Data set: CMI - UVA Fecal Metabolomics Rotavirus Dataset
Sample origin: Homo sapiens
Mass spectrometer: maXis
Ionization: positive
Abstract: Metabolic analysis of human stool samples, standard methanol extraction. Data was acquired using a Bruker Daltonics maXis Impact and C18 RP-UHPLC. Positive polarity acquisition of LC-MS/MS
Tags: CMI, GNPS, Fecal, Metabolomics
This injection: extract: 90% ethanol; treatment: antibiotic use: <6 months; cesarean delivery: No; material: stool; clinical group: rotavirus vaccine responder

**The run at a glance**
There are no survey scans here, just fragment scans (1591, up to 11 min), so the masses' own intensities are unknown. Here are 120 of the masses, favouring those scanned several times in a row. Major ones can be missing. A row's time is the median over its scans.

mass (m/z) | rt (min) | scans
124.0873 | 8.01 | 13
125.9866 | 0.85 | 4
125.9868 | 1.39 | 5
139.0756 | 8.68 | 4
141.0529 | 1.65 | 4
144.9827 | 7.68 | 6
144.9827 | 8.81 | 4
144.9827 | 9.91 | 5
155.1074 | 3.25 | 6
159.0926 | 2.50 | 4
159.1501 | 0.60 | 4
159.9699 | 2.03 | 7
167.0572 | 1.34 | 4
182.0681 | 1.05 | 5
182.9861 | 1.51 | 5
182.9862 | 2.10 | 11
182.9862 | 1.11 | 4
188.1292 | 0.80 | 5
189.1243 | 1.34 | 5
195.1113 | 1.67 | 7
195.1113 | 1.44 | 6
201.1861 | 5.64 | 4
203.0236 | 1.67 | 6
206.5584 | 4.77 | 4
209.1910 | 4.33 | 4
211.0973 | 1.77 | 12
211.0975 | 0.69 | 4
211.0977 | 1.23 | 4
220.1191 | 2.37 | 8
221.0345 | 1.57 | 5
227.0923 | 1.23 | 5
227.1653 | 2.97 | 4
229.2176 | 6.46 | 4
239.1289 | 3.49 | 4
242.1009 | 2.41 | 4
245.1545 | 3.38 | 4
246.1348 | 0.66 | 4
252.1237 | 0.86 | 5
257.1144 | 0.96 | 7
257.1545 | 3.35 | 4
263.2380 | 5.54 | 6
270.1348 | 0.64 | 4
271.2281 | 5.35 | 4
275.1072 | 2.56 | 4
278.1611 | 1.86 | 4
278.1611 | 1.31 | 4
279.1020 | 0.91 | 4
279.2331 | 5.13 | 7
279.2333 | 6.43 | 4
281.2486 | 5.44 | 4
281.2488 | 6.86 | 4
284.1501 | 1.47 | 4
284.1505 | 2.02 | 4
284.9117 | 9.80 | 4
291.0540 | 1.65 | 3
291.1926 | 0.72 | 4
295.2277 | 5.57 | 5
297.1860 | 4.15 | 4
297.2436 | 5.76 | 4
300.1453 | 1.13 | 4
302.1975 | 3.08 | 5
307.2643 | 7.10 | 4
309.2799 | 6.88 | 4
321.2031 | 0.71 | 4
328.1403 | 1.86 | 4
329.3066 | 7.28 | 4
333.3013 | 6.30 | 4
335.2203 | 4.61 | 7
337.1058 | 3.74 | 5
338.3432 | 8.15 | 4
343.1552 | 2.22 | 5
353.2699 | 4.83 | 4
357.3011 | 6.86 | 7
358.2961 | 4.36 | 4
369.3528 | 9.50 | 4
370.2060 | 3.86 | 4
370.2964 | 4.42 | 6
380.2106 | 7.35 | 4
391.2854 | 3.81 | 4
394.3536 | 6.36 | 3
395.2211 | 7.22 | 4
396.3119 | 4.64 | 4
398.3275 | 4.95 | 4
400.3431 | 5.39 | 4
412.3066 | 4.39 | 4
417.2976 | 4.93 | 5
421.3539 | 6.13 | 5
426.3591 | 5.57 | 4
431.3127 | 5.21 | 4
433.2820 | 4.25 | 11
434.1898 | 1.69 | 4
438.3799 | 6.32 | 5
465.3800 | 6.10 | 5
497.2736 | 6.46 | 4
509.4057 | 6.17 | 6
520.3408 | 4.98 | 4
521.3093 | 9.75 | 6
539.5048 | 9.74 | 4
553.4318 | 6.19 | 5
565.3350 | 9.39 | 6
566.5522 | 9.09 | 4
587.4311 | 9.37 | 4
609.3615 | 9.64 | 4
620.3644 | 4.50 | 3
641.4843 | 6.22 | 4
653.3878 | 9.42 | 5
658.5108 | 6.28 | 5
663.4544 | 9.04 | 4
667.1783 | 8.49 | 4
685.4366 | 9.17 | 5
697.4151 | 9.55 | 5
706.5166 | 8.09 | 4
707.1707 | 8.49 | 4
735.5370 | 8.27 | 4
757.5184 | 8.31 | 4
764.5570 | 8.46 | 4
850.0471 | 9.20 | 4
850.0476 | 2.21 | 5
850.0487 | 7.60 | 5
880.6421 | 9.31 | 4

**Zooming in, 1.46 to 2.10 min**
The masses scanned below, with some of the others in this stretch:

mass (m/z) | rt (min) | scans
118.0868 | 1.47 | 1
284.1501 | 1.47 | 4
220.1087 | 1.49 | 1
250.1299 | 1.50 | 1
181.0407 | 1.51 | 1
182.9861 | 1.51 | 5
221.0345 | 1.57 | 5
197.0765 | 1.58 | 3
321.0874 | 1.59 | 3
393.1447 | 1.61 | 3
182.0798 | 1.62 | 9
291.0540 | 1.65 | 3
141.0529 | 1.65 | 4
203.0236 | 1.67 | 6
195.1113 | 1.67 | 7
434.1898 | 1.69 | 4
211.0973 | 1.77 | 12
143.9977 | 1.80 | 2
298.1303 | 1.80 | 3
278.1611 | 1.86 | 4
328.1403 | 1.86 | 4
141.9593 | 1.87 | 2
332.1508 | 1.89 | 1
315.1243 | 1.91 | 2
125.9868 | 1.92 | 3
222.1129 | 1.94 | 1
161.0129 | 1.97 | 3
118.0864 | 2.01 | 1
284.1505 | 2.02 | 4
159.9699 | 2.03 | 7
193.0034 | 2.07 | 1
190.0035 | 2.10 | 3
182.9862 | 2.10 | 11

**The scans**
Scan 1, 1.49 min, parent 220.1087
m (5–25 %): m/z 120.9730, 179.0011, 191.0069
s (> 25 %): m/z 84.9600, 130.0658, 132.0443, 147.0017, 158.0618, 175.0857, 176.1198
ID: Ion formula probably C11H14N3O2+. Much of the strong signal is not assigned to this ion.

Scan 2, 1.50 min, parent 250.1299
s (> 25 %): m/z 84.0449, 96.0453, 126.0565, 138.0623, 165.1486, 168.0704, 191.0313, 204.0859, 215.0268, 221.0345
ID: Ion formula probably C10H20NO6+. This scan alone may not settle the call. Much of the strong signal is not assigned to this ion.

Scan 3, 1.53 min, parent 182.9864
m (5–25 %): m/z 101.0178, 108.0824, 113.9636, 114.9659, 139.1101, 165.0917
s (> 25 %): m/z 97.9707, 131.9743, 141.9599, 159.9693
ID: Reads as inorganic or metal-containing ion. This scan alone may not settle the call.

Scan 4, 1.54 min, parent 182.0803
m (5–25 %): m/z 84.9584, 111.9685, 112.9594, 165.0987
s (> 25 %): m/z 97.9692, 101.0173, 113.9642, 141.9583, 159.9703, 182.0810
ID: Reads as inorganic or metal-containing ion. This scan alone may not settle the call.

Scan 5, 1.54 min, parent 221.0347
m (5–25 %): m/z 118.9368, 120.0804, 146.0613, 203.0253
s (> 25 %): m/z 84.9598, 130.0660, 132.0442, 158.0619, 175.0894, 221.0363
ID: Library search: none. Formula: undetermined.

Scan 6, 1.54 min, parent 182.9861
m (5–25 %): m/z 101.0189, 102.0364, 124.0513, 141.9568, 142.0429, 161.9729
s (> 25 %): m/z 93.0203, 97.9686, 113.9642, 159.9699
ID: Reads as inorganic or metal-containing ion. This scan alone may not settle the call.

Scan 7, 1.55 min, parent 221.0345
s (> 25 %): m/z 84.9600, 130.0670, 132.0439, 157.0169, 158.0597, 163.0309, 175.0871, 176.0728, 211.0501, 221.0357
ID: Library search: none. Formula: undetermined.

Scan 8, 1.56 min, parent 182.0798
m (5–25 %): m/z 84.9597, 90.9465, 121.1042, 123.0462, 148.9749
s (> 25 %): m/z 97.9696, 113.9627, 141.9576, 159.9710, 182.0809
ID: Reads as inorganic or metal-containing ion. This scan alone may not settle the call.

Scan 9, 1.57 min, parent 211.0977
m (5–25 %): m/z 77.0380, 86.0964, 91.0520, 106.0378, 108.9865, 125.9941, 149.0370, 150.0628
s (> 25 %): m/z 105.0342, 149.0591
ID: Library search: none. Formula: undetermined. Low-mass fragments fit 77.0380 C6H5+.

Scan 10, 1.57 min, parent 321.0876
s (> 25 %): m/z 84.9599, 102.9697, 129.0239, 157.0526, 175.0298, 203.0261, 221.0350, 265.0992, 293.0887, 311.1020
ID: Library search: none. Formula: undetermined. Mass differences fit C6H10O4 to 175.0298.

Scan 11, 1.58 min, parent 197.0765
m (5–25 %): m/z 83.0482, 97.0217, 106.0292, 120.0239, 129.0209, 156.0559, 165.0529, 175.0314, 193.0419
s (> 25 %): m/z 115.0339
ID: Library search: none. Formula: undetermined.

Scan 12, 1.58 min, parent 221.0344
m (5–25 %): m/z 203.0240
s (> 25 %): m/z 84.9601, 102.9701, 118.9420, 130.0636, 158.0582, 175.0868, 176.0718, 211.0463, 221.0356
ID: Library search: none. Formula: undetermined. Mass differences fit H2O to 203.0240.

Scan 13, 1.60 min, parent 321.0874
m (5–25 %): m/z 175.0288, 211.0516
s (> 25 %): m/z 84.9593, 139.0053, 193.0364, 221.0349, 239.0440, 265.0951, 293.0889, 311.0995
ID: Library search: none. Formula: undetermined. Mass differences fit C6H10O4 to 175.0288.

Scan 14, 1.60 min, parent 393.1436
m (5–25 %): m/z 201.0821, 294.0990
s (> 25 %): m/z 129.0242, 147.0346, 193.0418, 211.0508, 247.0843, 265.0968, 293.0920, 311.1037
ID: Ion formula probably C20H22N2NaO5+.
Peaks:
  211.0508 = C12H7N2O2+ (C8H15NaO3 lost)
  247.0843 = C14H12N2NaO+ (C6H10O4 lost)
  294.0990 = C15H15N2NaO3+•

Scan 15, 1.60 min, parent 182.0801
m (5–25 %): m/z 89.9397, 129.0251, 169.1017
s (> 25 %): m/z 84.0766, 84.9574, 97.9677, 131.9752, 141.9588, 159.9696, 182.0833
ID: Reads as inorganic or metal-containing ion. This scan alone may not settle the call.

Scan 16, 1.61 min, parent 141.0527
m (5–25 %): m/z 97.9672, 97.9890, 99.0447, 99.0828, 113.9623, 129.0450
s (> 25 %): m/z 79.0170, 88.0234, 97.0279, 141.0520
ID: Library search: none. Formula: undetermined. Low-mass fragments fit 99.0447 C5H7O2+.

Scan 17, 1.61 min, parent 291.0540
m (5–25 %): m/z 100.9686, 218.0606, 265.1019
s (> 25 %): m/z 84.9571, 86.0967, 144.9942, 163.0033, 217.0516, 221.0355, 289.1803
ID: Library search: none. Formula: undetermined. Low-mass fragments fit 86.0967 C5H12N+. Often a marker: 86.0967 (leucine or isoleucine immonium); isomers are possible.

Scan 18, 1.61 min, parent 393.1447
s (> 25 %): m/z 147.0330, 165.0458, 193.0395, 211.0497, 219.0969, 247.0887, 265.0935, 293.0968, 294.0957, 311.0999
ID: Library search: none. Ranked ion formulas (unconfirmed): C20H20F3N2O3+, score 0.24.

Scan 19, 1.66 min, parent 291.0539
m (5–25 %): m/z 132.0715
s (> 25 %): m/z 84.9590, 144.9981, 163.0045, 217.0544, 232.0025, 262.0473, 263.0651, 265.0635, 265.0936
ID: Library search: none. Formula: undetermined. Mass differences fit C2H2O3 to 217.0544.

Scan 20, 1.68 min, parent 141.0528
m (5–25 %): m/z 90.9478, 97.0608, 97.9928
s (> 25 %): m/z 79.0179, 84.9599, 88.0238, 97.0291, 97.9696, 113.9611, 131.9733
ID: Ion formula probably C5H10NaO3+. This ion alone may not settle the call. Much of the strong signal is not assigned to this ion.

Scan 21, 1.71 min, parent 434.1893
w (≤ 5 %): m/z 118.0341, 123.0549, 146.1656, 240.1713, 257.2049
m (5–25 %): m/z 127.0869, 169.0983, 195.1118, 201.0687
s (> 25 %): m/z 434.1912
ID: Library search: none. Formula: undetermined. Low-mass fragments fit 146.1656 C7H20N3+.

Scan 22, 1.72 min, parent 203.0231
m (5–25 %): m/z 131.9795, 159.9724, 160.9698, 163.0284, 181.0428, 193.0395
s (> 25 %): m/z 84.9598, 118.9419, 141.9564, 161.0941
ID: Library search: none. Formula: undetermined.

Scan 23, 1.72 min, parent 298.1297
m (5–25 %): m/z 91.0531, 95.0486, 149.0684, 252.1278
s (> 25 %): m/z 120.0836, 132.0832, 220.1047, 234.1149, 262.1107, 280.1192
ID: Ion formula C14H20NO6+; adduct and structure open.

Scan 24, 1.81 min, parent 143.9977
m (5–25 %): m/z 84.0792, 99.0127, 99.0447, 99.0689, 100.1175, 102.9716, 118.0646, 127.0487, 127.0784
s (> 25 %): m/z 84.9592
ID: Reads as inorganic or metal-containing ion. This scan alone may not settle the call.

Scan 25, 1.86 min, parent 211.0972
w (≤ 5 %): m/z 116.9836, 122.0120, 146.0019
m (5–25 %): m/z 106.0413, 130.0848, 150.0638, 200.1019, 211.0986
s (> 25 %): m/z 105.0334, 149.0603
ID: Likely 2-(2-Hydroxyethoxy)ethyl benzoate, O=C(OCCOCCO)c1ccccc1 (C11H14O4, [M+H]+). Likely class: Benzene and substituted derivatives. This scan alone may not settle the call.
Ranked candidates for C11H14O4 [M+H]+:
  2-(2-Hydroxyethoxy)ethyl benzoate, O=C(OCCOCCO)c1ccccc1 0.77
  not listed 0.23
Peaks:
  105.0334 = C7H5O+ benzoyl
  149.0603 = C9H9O2+ (C2H6O2 lost)
  211.0986 = C11H15O4+ (precursor)

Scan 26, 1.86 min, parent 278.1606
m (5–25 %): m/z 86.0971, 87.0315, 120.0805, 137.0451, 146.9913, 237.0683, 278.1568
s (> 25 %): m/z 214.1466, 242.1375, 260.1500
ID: Ion formula probably C12H24NO6+.

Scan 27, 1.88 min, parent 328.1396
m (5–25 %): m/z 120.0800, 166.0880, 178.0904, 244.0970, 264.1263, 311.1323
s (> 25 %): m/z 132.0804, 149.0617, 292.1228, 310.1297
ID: Ion C15H22NO7+, likely [M+H]+ of C15H21NO7; structure open.

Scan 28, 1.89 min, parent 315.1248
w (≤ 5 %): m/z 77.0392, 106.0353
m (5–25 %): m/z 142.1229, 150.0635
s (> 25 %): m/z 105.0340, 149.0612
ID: [M+H]+ of C18H18O5; probably Diethylene glycol dibenzoate, O=C(OCCOCCOC(=O)c1ccccc1)c1ccccc1 or a near isomer.
Ranked candidates for C18H18O5 [M+H]+:
  Diethylene glycol dibenzoate, O=C(OCCOCCOC(=O)c1ccccc1)c1ccccc1 0.43
  not listed 0.57
Peaks:
  105.0340 = C7H5O+
  149.0612 = C9H9O2+ (C9H10O3 lost)

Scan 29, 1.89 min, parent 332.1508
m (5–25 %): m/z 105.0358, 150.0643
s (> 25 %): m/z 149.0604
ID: Ion formula C18H22NO5+; adduct and structure open. This ion alone may not settle the call.
Peaks:
  149.0604 = C9H9O2+ (C9H13NO3 lost)

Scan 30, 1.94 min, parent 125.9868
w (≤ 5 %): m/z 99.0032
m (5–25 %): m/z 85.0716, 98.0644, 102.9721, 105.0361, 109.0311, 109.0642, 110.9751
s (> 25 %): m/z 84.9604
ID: Reads as calcium adduct ion (CaC3H4NO2+).

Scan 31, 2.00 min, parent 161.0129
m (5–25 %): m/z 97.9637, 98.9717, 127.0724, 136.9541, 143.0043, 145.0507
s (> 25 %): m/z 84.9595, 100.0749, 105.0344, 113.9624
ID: Reads as inorganic or metal-containing ion. This scan alone may not settle the call.

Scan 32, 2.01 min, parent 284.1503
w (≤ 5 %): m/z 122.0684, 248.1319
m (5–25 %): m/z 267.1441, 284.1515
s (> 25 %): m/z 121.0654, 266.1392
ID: Ion C14H22NO5+, likely [M+H]+ of C14H21NO5; structure open.
Peaks:
  121.0654 = C8H9O+ (C6H13NO4 lost)
  266.1392 = C14H20NO4+ (H2O lost)
  284.1515 = C14H22NO5+ (precursor)

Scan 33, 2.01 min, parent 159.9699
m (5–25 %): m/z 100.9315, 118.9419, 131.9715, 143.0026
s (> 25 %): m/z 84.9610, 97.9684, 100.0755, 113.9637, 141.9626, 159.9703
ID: Reads as inorganic or metal-containing ion.

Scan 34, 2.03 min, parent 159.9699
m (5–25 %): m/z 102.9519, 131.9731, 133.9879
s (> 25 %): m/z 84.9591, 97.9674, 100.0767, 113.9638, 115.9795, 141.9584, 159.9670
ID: Reads as inorganic or metal-containing ion.

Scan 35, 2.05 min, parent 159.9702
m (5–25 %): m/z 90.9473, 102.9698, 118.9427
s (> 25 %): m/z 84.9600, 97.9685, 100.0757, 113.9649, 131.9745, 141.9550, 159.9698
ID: Reads as inorganic or metal-containing ion.

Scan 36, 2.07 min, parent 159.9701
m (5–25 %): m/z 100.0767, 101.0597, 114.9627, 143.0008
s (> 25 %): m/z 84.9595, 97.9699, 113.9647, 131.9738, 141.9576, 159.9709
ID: Ion formula probably C4H2NO4S+.

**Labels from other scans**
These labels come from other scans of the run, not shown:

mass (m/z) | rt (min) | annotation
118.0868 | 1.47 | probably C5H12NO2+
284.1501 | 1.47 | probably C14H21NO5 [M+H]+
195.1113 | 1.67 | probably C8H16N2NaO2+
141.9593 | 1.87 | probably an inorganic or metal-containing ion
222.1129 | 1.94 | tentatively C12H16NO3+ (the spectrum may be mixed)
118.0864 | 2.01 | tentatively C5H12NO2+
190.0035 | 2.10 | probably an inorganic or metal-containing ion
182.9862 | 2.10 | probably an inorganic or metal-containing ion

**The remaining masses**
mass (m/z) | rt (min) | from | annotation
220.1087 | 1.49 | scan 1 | tentatively C11H14N3O2+ (the spectrum may be mixed)
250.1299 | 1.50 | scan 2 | tentatively C10H20NO6+ (the spectrum may be mixed)
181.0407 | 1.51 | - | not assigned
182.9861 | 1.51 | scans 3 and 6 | probably an inorganic or metal-containing ion
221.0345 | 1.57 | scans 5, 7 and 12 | not assigned
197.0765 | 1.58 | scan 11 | not assigned
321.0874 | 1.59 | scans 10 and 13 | not assigned
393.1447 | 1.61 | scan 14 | tentatively C20H22N2NaO5+
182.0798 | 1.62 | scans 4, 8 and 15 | probably an inorganic or metal-containing ion
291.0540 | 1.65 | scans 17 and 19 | not assigned
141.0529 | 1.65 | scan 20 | tentatively C5H10NaO3+ (the spectrum may be mixed)
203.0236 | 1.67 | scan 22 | not assigned
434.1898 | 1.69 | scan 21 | not assigned
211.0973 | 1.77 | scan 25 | likely 2-(2-Hydroxyethoxy)ethyl benzoate, C11H14O4 [M+H]+, usually a lab contaminant
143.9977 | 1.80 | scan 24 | probably an inorganic or metal-containing ion
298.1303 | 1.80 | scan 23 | probably C14H20NO6+
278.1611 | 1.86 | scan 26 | tentatively C12H24NO6+
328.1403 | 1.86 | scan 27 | probably C15H21NO7 [M+H]+
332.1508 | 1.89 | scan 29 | probably C18H22NO5+
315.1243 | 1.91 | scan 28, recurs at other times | likely Diethylene glycol dibenzoate or an isomer, C18H18O5 [M+H]+, usually a lab contaminant (perhaps background, or a peak's tail)
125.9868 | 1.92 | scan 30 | probably a calcium adduct ion
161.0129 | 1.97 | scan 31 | probably an inorganic or metal-containing ion
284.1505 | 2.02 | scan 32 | probably C14H21NO5 [M+H]+
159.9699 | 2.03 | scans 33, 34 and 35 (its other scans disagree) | probably an inorganic or metal-containing ion
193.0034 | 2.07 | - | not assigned